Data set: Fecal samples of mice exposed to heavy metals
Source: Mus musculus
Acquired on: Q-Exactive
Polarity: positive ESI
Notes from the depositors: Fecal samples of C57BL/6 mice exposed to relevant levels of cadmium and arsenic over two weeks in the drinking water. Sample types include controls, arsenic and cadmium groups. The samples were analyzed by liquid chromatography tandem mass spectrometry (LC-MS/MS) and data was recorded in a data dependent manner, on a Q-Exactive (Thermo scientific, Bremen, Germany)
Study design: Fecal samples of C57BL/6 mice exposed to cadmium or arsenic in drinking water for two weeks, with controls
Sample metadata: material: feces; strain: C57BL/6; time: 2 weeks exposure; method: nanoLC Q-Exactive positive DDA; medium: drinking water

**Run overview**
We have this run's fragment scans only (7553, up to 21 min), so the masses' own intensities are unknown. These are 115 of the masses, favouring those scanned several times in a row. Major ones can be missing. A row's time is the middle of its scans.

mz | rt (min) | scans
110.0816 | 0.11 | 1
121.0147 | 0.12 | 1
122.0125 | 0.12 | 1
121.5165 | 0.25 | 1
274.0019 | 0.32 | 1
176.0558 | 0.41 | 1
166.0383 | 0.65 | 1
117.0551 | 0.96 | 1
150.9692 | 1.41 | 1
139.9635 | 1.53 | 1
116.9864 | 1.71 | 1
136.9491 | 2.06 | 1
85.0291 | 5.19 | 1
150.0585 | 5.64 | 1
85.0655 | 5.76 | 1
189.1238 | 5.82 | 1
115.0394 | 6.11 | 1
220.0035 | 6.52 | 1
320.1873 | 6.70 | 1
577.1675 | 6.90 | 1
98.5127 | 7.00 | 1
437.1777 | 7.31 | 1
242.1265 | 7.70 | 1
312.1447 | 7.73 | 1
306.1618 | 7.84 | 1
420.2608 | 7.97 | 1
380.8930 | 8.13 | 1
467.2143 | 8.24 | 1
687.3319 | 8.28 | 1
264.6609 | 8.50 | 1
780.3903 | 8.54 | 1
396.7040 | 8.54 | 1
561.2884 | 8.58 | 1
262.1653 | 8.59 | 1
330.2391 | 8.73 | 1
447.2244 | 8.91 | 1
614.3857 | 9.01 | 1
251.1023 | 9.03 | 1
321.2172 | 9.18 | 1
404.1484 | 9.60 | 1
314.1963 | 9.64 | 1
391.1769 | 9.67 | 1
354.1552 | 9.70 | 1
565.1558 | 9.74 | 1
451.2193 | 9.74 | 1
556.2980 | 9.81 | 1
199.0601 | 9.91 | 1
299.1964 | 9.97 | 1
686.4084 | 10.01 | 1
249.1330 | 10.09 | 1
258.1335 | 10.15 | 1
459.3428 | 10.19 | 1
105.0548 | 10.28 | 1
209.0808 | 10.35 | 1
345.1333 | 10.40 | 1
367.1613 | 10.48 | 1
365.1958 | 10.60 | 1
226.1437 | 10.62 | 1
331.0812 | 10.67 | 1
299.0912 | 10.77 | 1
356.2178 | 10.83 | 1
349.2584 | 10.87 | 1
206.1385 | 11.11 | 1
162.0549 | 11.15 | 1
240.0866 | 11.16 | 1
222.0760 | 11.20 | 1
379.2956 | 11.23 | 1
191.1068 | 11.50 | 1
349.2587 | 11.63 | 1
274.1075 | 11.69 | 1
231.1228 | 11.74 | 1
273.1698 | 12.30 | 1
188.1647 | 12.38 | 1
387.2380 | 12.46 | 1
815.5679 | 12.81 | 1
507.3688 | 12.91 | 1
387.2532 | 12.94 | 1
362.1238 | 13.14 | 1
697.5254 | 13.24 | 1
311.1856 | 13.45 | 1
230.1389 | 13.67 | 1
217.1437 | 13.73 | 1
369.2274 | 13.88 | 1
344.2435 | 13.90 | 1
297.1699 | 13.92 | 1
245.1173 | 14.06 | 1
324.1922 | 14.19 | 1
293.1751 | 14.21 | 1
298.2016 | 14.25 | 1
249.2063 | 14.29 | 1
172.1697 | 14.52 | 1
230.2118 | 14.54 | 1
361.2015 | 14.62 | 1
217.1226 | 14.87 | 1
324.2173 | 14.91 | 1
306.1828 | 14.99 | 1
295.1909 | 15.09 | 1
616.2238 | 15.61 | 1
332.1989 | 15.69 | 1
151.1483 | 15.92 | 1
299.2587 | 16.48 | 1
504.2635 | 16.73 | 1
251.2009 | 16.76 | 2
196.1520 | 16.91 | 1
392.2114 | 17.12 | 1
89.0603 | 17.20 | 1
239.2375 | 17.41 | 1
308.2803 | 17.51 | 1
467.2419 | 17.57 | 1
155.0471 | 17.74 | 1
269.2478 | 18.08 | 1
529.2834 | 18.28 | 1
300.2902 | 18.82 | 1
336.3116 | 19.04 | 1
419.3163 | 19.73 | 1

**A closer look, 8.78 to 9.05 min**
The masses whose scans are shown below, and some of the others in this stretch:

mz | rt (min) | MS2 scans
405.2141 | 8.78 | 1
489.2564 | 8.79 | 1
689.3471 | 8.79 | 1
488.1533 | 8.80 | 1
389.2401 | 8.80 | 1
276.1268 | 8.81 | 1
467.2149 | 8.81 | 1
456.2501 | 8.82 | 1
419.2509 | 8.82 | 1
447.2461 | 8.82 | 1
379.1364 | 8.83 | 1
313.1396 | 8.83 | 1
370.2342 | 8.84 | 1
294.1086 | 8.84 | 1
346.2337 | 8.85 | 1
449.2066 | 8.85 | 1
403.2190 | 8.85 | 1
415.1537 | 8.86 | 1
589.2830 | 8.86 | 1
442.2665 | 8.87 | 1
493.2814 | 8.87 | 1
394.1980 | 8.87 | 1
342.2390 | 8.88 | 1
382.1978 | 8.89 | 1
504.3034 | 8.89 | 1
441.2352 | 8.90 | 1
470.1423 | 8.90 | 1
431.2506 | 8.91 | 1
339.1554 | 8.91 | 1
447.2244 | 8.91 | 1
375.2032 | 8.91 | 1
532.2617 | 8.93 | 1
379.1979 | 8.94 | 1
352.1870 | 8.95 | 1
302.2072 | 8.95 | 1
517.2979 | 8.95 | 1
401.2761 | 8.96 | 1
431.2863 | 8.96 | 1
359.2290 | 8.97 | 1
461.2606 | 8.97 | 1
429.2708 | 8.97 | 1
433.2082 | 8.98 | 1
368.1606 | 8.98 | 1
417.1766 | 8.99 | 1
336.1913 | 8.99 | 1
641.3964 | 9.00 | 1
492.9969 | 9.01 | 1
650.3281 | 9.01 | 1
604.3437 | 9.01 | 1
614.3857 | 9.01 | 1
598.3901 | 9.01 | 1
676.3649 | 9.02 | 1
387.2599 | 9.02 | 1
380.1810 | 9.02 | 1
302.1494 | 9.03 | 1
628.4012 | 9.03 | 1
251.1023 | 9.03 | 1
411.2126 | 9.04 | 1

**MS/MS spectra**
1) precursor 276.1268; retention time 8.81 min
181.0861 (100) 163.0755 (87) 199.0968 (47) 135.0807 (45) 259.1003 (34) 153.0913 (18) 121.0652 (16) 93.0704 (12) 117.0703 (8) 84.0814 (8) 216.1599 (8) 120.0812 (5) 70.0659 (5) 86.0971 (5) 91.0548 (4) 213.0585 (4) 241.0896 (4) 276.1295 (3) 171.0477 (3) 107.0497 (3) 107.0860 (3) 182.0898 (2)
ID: The ion is C12H22NO4S+. (p = 0.99).
Peak formulas, by exact mass:
91.0548: C7H7+
93.0704: C7H9+
117.0703: C9H9+
121.0652: C8H9O+
135.0807: C9H11O+
153.0913: C9H13O2+
163.0755: C10H11O2+
181.0861: C10H13O3+
199.0968: C10H15O4+ (C2H7NS lost)
213.0585: C10H13O3S+
216.1599: C11H22NO3+ (COS lost)
259.1003: C12H19O4S+ (NH3 lost)
276.1295: C12H22NO4S+ (precursor)

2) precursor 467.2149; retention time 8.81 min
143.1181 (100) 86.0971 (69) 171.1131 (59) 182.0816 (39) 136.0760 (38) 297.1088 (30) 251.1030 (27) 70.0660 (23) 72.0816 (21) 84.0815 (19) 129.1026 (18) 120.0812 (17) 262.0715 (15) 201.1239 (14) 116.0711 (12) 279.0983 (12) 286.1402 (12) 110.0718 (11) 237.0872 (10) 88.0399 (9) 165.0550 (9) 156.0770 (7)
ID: Ion C21H31N4O8+, likely [M+H]+ of C21H30N4O8; structure open. (p = 0.96). Class: Polypeptides.
Candidates for C21H30N4O8 [M+H]+, with the chance of each:
CCC(C)C(N)C(=O)NCC(=O)NC(CC(=O)O)C(=O)NC(Cc1ccc(O)cc1)C(=O)O (in silico) (0.17)
not listed (0.83)
Peak formulas, by exact mass:
70.0660: C4H8N+
72.0816: C4H10N+
84.0815: C5H10N+
86.0971: C5H12N+
88.0399: C3H6NO2+
110.0718: C5H8N3+
116.0711: C5H10NO2+
120.0812: C8H10N+
129.1026: C6H13N2O+
136.0760: C8H10NO+
143.1181: C7H15N2O+
156.0770: C6H10N3O2+
165.0550: C9H9O3+
171.1131: C8H15N2O2+
182.0816: C9H12NO3+
201.1239: C9H17N2O3+
237.0872: C11H13N2O4+
251.1030: C12H15N2O4+
262.0715: C13H12NO5+
279.0983: C13H15N2O5+
286.1402: C12H20N3O5+
297.1088: C13H17N2O6+

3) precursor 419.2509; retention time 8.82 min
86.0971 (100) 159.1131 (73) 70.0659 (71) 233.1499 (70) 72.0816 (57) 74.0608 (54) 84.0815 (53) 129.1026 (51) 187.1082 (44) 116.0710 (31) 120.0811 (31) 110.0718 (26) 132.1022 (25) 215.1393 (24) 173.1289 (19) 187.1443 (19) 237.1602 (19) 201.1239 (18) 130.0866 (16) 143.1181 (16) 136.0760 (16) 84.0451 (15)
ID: Ion C18H35N4O7+, likely [M+H]+ of C18H34N4O7; structure open. (p = 0.95).
Peak formulas, by exact mass:
70.0659: C4H8N+
72.0816: C4H10N+
74.0608: C3H8NO+
84.0451: C4H6NO+
84.0815: C5H10N+
86.0971: C5H12N+
110.0718: C5H8N3+
116.0710: C5H10NO2+
120.0811: C8H10N+
129.1026: C6H13N2O+
130.0866: C6H12NO2+
132.1022: C6H14NO2+
136.0760: C8H10NO+
143.1181: C7H15N2O+
159.1131: C7H15N2O2+
173.1289: C8H17N2O2+
187.1082: C8H15N2O3+
187.1443: C9H19N2O2+
201.1239: C9H17N2O3+
215.1393: C10H19N2O3+
233.1499: C10H21N2O4+
237.1602: C13H21N2O2+

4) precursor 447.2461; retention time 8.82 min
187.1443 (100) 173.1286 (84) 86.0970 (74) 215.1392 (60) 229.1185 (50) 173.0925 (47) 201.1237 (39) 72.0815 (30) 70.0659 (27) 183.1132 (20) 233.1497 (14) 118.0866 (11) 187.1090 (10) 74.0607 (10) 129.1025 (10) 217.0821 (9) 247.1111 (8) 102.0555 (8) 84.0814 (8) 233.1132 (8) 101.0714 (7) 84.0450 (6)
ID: Ion C19H35N4O8+, likely [M+H]+ of C19H34N4O8; structure open. (p = 0.98).
Peak formulas, by exact mass:
70.0659: C4H8N+
72.0815: C4H10N+
74.0607: C3H8NO+
84.0450: C4H6NO+
84.0814: C5H10N+
86.0970: C5H12N+
101.0714: C4H9N2O+
102.0555: C4H8NO2+
118.0866: C5H12NO2+
129.1025: C6H13N2O+
173.0925: C7H13N2O3+
173.1286: C8H17N2O2+
183.1132: C9H15N2O2+
187.1090: C8H15N2O3+
187.1443: C9H19N2O2+
201.1237: C9H17N2O3+
215.1392: C10H19N2O3+
217.0821: C8H13N2O5+
229.1185: C10H17N2O4+
233.1132: C9H17N2O5+
233.1497: C10H21N2O4+

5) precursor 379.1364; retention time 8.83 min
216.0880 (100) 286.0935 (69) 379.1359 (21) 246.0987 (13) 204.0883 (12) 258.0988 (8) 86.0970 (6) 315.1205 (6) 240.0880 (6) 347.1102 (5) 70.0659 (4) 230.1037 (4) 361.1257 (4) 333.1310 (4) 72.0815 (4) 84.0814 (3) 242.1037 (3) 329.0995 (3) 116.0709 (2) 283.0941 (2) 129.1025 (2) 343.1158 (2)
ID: Ion C15H19N6O6+, likely [M+H]+ of C15H18N6O6; structure open. (p = 0.91).
Candidates for C15H18N6O6 [M+H]+, with the chance of each:
COC(=O)NC(C(=O)O)C(O)Cc1c(C)nc2n(C)c3nc[nH]c3c(=O)n12 (in silico) (0.22)
not listed (0.78)
Peak formulas, by exact mass:
70.0659: C4H8N+
86.0970: C5H12N+
286.0935: C13H12N5O3+ (C2H7NO3 lost)
315.1205: C14H15N6O3+ (CH2O2 + H2O lost)
333.1310: C14H17N6O4+ (CH2O2 lost)
347.1102: C14H15N6O5+ (CH4O lost)
361.1257: C15H17N6O5+ (H2O lost)
379.1359: C15H19N6O6+ (precursor)

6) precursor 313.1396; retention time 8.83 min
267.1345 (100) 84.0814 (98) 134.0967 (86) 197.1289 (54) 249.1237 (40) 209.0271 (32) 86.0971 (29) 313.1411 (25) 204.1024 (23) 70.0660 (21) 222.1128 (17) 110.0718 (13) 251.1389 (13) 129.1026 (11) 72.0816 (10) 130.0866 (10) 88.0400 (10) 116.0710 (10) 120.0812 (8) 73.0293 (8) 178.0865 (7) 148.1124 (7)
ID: Tentative composition C14H21N2O6+. (p = 0.58).
Candidates for C14H17NO6 [M+NH4]+, with the chance of each:
2-[[(1R)-1-carboxy-2-phenylethyl]amino]pentanedioic acid, O=C(O)CCC(NC(Cc1ccccc1)C(=O)O)C(=O)O (0.12)
not listed (0.88)
Peak formulas, by exact mass:
70.0660: C4H8N+
72.0816: C4H10N+
73.0293: C3H5O2+
84.0814: C5H10N+
86.0971: C5H12N+
88.0400: C3H6NO2+
116.0710: C5H10NO2+
120.0812: C8H10N+
129.1026: C6H13N2O+
130.0866: C6H12NO2+
134.0967: C9H12N+
148.1124: C10H14N+
178.0865: C10H12NO2+
197.1289: C10H17N2O2+
204.1024: C12H14NO2+
222.1128: C12H16NO3+ (C2H5NO3 lost)
249.1237: C13H17N2O3+ (CH2O2 + H2O lost)
251.1389: C13H19N2O3+ (CH2O3 lost)
267.1345: C13H19N2O4+ (CH2O2 lost)
313.1411: C14H21N2O6+ (precursor)

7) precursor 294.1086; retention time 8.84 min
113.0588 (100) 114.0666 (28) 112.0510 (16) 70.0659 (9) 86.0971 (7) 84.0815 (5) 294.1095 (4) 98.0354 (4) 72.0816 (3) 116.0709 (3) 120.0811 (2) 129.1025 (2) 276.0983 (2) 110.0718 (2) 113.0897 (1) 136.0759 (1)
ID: Tentative composition C13H16N3O5+. (p = 0.65).
Peak formulas, by exact mass:
70.0659: C4H8N+
84.0815: C5H10N+
86.0971: C5H12N+
112.0510: C4H6N3O+
114.0666: C4H8N3O+
294.1095: C13H16N3O5+ (precursor)

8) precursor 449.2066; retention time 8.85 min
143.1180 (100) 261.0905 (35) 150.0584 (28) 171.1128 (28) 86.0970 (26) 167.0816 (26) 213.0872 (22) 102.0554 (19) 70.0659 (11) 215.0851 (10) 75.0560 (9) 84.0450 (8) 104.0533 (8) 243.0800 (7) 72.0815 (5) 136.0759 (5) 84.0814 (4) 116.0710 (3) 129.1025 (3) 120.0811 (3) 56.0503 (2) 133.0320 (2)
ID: Ion C18H33N4O7S+, likely [M+H]+ of C18H32N4O7S; structure open. (p = 0.95). Class: Polypeptides.
Candidates for C18H32N4O7S [M+H]+, with the chance of each:
CCC(C)C(NC(=O)CN)C(=O)NC(CCC(=O)O)C(=O)NC(CCSC)C(=O)O (in silico) (0.14)
not listed (0.86)
Peak formulas, by exact mass:
70.0659: C4H8N+
72.0815: C4H10N+
75.0560: C2H7N2O+
84.0450: C4H6NO+
86.0970: C5H12N+
102.0554: C4H8NO2+
104.0533: C4H10NS+
136.0759: C8H10NO+
143.1180: C7H15N2O+
150.0584: C5H12NO2S+
167.0816: C8H11N2O2+
171.1128: C8H15N2O2+
213.0872: C9H13N2O4+
215.0851: C9H15N2O2S+
261.0905: C10H17N2O4S+

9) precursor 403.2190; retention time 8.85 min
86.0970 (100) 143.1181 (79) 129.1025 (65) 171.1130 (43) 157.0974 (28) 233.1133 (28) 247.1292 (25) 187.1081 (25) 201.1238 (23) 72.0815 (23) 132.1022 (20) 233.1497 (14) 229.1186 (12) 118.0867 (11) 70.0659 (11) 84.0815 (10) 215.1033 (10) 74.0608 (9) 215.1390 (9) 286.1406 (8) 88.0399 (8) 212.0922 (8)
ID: Ion C17H31N4O7+, likely [M+H]+ of C17H30N4O7; structure open. (p = 0.98). Class: Polypeptides.
Peak formulas, by exact mass:
70.0659: C4H8N+
72.0815: C4H10N+
74.0608: C3H8NO+
84.0815: C5H10N+
86.0970: C5H12N+
88.0399: C3H6NO2+
118.0867: C5H12NO2+
129.1025: C6H13N2O+
132.1022: C6H14NO2+
143.1181: C7H15N2O+
157.0974: C7H13N2O2+
171.1130: C8H15N2O2+
187.1081: C8H15N2O3+
201.1238: C9H17N2O3+
212.0922: C10H14NO4+
215.1033: C9H15N2O4+
215.1390: C10H19N2O3+
229.1186: C10H17N2O4+
233.1133: C9H17N2O5+
233.1497: C10H21N2O4+
247.1292: C10H19N2O5+
286.1406: C12H20N3O5+

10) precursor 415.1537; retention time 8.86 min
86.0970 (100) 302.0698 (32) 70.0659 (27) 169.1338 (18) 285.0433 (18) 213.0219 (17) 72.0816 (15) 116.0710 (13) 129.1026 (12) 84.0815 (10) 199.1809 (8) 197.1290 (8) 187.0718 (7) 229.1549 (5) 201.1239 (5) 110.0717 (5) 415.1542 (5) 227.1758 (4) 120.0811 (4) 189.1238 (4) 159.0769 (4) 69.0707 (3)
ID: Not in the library, but it fragments like Leu-met (CSCCC(NC(=O)C(N)CC(C)C)C(=O)O) offset by +152.0110 = +C7H4O4. Formula C18H26N2O7S, [M+H]+. Treat the relationship as a lead only.
Peak formulas, by exact mass:
69.0707: C5H9+
70.0659: C4H8N+
72.0816: C4H10N+
84.0815: C5H10N+
86.0970: C5H12N+
116.0710: C5H10NO2+
120.0811: C8H10N+
129.1026: C6H13N2O+
169.1338: C9H17N2O+
285.0433: C12H13O6S+
302.0698: C12H16NO6S+
415.1542: C18H27N2O7S+ (precursor)

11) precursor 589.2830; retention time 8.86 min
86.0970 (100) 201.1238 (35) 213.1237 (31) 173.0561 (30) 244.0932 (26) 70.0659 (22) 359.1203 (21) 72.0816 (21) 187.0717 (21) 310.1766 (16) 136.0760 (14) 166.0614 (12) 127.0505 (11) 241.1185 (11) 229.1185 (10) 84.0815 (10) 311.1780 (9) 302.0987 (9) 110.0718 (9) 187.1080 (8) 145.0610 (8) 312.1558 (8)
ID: Ion C24H41N6O11+, likely [M+H]+ of C24H40N6O11; structure open. (p = 0.96). Class: Carboxylic acids and derivatives.
Peak formulas, by exact mass:
70.0659: C4H8N+
72.0816: C4H10N+
84.0815: C5H10N+
86.0970: C5H12N+
110.0718: C5H8N3+
127.0505: C5H7N2O2+
136.0760: C8H10NO+
145.0610: C5H9N2O3+
166.0614: C7H8N3O2+
173.0561: C6H9N2O4+
187.0717: C7H11N2O4+
187.1080: C8H15N2O3+
201.1238: C9H17N2O3+
213.1237: C10H17N2O3+
229.1185: C10H17N2O4+
241.1185: C11H17N2O4+
244.0932: C9H14N3O5+
310.1766: C15H24N3O4+
311.1780: C19H23N2O2+
312.1558: C14H22N3O5+
359.1203: C13H19N4O8+

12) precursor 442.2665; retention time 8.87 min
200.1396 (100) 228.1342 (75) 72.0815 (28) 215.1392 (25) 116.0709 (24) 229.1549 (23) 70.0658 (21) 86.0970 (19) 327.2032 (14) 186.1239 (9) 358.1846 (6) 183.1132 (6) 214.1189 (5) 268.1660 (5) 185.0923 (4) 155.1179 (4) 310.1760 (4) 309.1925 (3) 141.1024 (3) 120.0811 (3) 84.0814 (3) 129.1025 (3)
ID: Ion C20H36N5O6+, likely [M+H]+ of C20H35N5O6; structure open. (p = 0.98).
Peak formulas, by exact mass:
70.0658: C4H8N+
72.0815: C4H10N+
86.0970: C5H12N+
116.0709: C5H10NO2+
155.1179: C8H15N2O+
183.1132: C9H15N2O2+
185.0923: C8H13N2O3+
186.1239: C8H16N3O2+
200.1396: C9H18N3O2+
214.1189: C9H16N3O3+
215.1392: C10H19N2O3+
228.1342: C10H18N3O3+
229.1549: C11H21N2O3+
268.1660: C13H22N3O3+
327.2032: C15H27N4O4+

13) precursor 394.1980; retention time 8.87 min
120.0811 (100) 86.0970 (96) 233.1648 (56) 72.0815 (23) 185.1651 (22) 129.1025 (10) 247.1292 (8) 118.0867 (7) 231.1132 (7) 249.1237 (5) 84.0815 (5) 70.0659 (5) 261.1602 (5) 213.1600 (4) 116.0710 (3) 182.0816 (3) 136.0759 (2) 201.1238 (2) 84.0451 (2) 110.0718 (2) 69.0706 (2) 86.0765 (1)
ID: Ion C19H28N3O6+, likely [M+H]+ of C19H27N3O6; structure open. (p = 0.97). Class: Carboxylic acids and derivatives.
Candidates for C19H27N3O6 [M+H]+, with the chance of each:
Ile-Phe-Asp, CCC(C)C(N)C(=O)NC(Cc1ccccc1)C(=O)NC(CC(=O)O)C(=O)O (0.51)
Leu-Phe-Asp, CC(C)CC(N)C(=O)NC(Cc1ccccc1)C(=O)NC(CC(=O)O)C(=O)O (0.09)
not listed (0.40)
Peak formulas, by exact mass:
70.0659: C4H8N+
72.0815: C4H10N+
84.0815: C5H10N+
86.0970: C5H12N+
118.0867: C5H12NO2+
120.0811: C8H10N+
129.1025: C6H13N2O+
185.1651: C10H21N2O+
231.1132: C13H15N2O2+
233.1648: C14H21N2O+
247.1292: C10H19N2O5+
249.1237: C13H17N2O3+
261.1602: C15H21N2O2+

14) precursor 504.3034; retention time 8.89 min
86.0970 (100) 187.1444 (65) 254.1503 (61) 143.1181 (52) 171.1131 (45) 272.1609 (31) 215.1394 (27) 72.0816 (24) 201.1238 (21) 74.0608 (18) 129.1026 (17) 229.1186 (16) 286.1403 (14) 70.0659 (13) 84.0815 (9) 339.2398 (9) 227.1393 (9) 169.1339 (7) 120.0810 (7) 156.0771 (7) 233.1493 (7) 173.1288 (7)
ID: Ion C22H42N5O8+, likely [M+H]+ of C22H41N5O8; structure open. (p = 0.98).
Peak formulas, by exact mass:
70.0659: C4H8N+
72.0816: C4H10N+
74.0608: C3H8NO+
84.0815: C5H10N+
86.0970: C5H12N+
120.0810: C8H10N+
129.1026: C6H13N2O+
143.1181: C7H15N2O+
156.0771: C6H10N3O2+
169.1339: C9H17N2O+
171.1131: C8H15N2O2+
173.1288: C8H17N2O2+
187.1444: C9H19N2O2+
201.1238: C9H17N2O3+
215.1394: C10H19N2O3+
227.1393: C11H19N2O3+
229.1186: C10H17N2O4+
254.1503: C12H20N3O3+
272.1609: C12H22N3O4+
286.1403: C12H20N3O5+

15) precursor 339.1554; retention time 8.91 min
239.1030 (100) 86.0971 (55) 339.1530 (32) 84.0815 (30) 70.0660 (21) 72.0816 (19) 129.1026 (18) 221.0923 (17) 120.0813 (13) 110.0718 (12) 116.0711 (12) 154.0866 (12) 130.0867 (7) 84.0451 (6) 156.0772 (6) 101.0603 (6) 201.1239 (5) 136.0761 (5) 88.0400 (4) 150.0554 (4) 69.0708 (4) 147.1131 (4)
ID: Tentative composition C16H23N2O6+. This ion alone may not settle the call. (p = 0.82).
Peak formulas, by exact mass:
69.0708: C5H9+
70.0660: C4H8N+
72.0816: C4H10N+
84.0451: C4H6NO+
84.0815: C5H10N+
86.0971: C5H12N+
88.0400: C3H6NO2+
101.0603: C5H9O2+
116.0711: C5H10NO2+
120.0813: C8H10N+
129.1026: C6H13N2O+
130.0867: C6H12NO2+
136.0761: C8H10NO+
147.1131: C6H15N2O2+
150.0554: C8H8NO2+
154.0866: C8H12NO2+
201.1239: C9H17N2O3+
221.0923: C11H13N2O3+
239.1030: C11H15N2O4+
339.1530: C16H23N2O6+ (precursor)

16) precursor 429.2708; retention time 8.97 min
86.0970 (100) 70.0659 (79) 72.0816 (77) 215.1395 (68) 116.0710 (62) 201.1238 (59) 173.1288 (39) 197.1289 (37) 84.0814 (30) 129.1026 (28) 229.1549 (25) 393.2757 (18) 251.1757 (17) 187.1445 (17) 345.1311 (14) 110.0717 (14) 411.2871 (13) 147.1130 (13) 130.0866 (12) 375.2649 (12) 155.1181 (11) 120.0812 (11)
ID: Tentative composition C20H37N4O6+. (p = 0.59).
Peak formulas, by exact mass:
70.0659: C4H8N+
72.0816: C4H10N+
84.0814: C5H10N+
86.0970: C5H12N+
110.0717: C5H8N3+
116.0710: C5H10NO2+
120.0812: C8H10N+
129.1026: C6H13N2O+
130.0866: C6H12NO2+
147.1130: C6H15N2O2+
155.1181: C8H15N2O+
173.1288: C8H17N2O2+
187.1445: C9H19N2O2+
197.1289: C10H17N2O2+
201.1238: C9H17N2O3+
215.1395: C10H19N2O3+
229.1549: C11H21N2O3+
251.1757: C14H23N2O2+

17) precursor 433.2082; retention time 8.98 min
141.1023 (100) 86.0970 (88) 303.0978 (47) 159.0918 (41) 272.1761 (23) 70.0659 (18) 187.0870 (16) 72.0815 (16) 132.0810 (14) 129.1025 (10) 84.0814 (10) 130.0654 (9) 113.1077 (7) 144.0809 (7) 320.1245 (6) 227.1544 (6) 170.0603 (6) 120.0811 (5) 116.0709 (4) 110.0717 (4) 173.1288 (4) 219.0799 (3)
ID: Tentatively CCC(C)C(N)C(=O)NC(Cc1c[nH]c2ccccc12)C(=O)NC(CC(=O)O)C(=O)O or a related isomer (C21H28N4O6, [M+H]+). (p = 0.53). Class: Polypeptides.
Candidates for C21H28N4O6 [M+H]+, with the chance of each:
CCC(C)C(N)C(=O)NC(Cc1c[nH]c2ccccc12)C(=O)NC(CC(=O)O)C(=O)O (0.25)
CC(C)CC(N)C(=O)NC(Cc1c[nH]c2ccccc12)C(=O)NC(CC(=O)O)C(=O)O (0.17)
not listed (0.58)
Peak formulas, by exact mass:
70.0659: C4H8N+
72.0815: C4H10N+
84.0814: C5H10N+
86.0970: C5H12N+
113.1077: C6H13N2+
116.0709: C5H10NO2+
120.0811: C8H10N+
129.1025: C6H13N2O+
130.0654: C9H8N+
132.0810: C9H10N+
141.1023: C7H13N2O+
144.0809: C10H10N+
159.0918: C10H11N2+
170.0603: C11H8NO+
187.0870: C11H11N2O+
227.1544: C15H19N2+
272.1761: C16H22N3O+
303.0978: C15H15N2O5+
320.1245: C15H18N3O5+

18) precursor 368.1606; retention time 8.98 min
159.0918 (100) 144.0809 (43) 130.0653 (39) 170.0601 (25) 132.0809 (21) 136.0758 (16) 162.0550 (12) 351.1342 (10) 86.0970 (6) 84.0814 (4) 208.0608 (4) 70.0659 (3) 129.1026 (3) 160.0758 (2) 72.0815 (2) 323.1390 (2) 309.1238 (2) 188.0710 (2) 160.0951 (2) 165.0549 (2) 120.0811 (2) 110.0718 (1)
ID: Tentatively Tryptophyltyrosine, NC(Cc1c[nH]c2ccccc12)C(=O)NC(Cc1ccc(O)cc1)C(=O)O or a related isomer (C20H21N3O4, [M+H]+). (p = 0.61). Class: Carboxylic acids and derivatives.
Peak formulas, by exact mass:
84.0814: C5H10N+
86.0970: C5H12N+
130.0653: C9H8N+
132.0809: C9H10N+
136.0758: C8H10NO+
144.0809: C10H10N+
159.0918: C10H11N2+
162.0550: C9H8NO2+
170.0601: C11H8NO+
351.1342: C20H19N2O4+ (NH3 lost)

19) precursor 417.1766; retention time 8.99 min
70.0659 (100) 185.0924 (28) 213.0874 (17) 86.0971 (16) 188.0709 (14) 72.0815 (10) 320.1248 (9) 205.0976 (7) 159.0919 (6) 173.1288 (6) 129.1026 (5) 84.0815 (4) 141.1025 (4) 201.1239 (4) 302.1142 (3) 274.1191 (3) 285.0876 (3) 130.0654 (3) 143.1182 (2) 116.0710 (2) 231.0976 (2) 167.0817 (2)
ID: [M+H]+ of C20H24N4O6; probably O=C(O)CC(NC(=O)C1CCCN1)C(=O)NC(Cc1c[nH]c2ccccc12)C(=O)O or a near isomer. (p = 0.72). Class: Carboxylic acids and derivatives.
Peak formulas, by exact mass:
70.0659: C4H8N+
72.0815: C4H10N+
86.0971: C5H12N+
129.1026: C6H13N2O+
159.0919: C10H11N2+
173.1288: C8H17N2O2+
185.0924: C8H13N2O3+
188.0709: C11H10NO2+
205.0976: C11H13N2O2+
213.0874: C9H13N2O4+
320.1248: C15H18N3O5+ (C5H7NO lost)

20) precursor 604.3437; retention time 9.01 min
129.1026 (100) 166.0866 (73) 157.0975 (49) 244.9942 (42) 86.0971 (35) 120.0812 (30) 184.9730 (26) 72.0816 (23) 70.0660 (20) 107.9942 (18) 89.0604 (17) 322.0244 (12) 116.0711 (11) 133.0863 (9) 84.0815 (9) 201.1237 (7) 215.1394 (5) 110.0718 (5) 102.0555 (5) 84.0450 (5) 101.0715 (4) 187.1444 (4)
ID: By mass alone: 120.0812 C8H10N+, 116.0711 C5H10NO2+, 110.0718 C5H8N3+, 89.0604 C4H9O2+, 86.0971 C5H12N+, 84.0815 C5H10N+, 72.0816 C4H10N+, 70.0660 C4H8N+. Commonly read as 120.0812 (phenylalanine immonium), 89.0604 (polyethylene glycol unit), 86.0971 (leucine or isoleucine immonium), though other structures fit. No formula scored well. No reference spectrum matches.

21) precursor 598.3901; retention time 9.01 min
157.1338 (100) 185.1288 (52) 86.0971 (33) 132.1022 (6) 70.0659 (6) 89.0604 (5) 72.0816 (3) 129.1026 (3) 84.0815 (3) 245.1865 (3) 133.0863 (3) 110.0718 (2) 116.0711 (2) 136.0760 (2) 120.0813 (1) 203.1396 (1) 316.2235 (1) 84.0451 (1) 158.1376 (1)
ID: By mass alone: 86.0971 C5H12N+, 70.0659 C4H8N+. Commonly read as 86.0971 (leucine or isoleucine immonium), though other structures fit. No formula scored well. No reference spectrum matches.

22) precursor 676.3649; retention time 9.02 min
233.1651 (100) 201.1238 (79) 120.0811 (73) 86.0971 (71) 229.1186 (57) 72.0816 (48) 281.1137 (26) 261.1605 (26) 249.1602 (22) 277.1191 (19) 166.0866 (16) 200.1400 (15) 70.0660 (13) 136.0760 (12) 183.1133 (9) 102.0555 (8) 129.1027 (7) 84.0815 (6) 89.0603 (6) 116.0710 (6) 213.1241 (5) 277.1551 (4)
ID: By mass alone: 120.0811 C8H10N+, 116.0710 C5H10NO2+, 102.0555 C4H8NO2+, 89.0603 C4H9O2+, 86.0971 C5H12N+, 84.0815 C5H10N+, 72.0816 C4H10N+, 70.0660 C4H8N+. Commonly read as 120.0811 (phenylalanine immonium), 86.0971 (leucine or isoleucine immonium), though other structures fit. No formula scored well. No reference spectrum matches.

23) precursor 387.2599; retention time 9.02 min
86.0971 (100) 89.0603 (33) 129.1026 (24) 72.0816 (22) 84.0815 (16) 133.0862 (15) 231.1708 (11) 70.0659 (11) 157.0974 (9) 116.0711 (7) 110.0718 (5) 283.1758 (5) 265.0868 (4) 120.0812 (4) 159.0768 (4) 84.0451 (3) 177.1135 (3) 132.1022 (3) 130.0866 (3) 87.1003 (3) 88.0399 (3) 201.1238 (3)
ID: Ion C18H35N4O5+, likely [M+H]+ of C18H34N4O5; structure open. (p = 0.90). Class: Polypeptides.
Candidates for C18H34N4O5 [M+H]+, with the chance of each:
CCC(C)C(NC(=O)C(NC(=O)C(NC(=O)CN)C(C)C)C(C)C)C(=O)O (in silico) (0.08)
CC(C)CC(NC(=O)C(NC(=O)C(NC(=O)CN)C(C)C)C(C)C)C(=O)O (in silico) (0.03)
not listed (0.89)
Peak formulas, by exact mass:
70.0659: C4H8N+
72.0816: C4H10N+
84.0815: C5H10N+
86.0971: C5H12N+
110.0718: C5H8N3+
116.0711: C5H10NO2+
129.1026: C6H13N2O+
157.0974: C7H13N2O2+
231.1708: C11H23N2O3+

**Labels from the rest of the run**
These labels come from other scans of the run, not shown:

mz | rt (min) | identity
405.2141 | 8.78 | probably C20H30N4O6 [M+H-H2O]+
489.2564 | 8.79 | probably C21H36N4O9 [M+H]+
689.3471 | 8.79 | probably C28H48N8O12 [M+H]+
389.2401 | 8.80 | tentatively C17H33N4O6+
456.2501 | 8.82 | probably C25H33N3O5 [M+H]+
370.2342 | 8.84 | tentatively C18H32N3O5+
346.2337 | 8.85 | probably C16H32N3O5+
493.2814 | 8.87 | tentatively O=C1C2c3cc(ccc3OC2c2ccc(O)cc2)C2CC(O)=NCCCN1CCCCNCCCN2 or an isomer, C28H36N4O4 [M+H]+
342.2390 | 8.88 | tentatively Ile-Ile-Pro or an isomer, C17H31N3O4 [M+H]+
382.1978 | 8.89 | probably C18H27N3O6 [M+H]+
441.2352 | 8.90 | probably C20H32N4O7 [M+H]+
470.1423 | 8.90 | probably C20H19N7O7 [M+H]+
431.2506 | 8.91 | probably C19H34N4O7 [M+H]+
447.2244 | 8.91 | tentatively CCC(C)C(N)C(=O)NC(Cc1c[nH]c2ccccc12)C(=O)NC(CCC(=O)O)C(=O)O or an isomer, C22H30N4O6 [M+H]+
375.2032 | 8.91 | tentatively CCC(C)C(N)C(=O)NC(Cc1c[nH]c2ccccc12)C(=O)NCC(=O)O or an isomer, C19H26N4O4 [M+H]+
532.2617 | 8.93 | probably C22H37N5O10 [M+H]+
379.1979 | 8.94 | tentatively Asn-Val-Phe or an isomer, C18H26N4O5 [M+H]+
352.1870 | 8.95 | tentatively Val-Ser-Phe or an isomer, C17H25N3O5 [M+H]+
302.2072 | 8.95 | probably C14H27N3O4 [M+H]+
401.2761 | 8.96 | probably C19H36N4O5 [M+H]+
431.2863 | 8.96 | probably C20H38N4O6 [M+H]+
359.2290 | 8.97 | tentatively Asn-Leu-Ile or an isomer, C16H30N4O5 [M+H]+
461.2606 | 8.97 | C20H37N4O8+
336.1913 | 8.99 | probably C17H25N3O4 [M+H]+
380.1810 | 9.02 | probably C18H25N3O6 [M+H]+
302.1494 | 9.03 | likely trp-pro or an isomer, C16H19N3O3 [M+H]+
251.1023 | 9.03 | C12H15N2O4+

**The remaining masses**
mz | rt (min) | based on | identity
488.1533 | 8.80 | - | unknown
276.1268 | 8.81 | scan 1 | C12H22NO4S+
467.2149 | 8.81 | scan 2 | probably C21H30N4O8 [M+H]+
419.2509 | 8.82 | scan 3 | probably C18H34N4O7 [M+H]+
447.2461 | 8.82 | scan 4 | probably C19H34N4O8 [M+H]+
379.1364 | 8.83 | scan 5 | probably C15H18N6O6 [M+H]+
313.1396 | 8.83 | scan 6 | tentatively C14H21N2O6+
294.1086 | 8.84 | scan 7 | tentatively C13H16N3O5+
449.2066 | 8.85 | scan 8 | probably C18H32N4O7S [M+H]+
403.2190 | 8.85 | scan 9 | probably C17H30N4O7 [M+H]+
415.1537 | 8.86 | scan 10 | probably C18H26N2O7S [M+H]+
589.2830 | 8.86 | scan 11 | probably C24H40N6O11 [M+H]+
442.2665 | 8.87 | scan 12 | probably C20H35N5O6 [M+H]+
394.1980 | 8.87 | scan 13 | probably C19H27N3O6 [M+H]+
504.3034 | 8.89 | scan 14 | probably C22H41N5O8 [M+H]+
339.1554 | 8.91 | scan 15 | tentatively C16H23N2O6+
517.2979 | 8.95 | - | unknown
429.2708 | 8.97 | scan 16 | tentatively C20H37N4O6+
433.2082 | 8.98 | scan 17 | tentatively CCC(C)C(N)C(=O)NC(Cc1c[nH]c2ccccc12)C(=O)NC(CC(=O)O)C(=O)O or an isomer, C21H28N4O6 [M+H]+
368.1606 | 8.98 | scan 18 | tentatively Tryptophyltyrosine or an isomer, C20H21N3O4 [M+H]+
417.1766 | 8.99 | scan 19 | likely O=C(O)CC(NC(=O)C1CCCN1)C(=O)NC(Cc1c[nH]c2ccccc12)C(=O)O or an isomer, C20H24N4O6 [M+H]+
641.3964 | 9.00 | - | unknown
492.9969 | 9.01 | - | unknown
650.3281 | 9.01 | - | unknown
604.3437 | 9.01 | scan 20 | unknown
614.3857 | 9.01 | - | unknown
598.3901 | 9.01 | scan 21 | unknown
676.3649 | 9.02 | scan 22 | unknown
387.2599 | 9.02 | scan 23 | probably C18H34N4O5 [M+H]+
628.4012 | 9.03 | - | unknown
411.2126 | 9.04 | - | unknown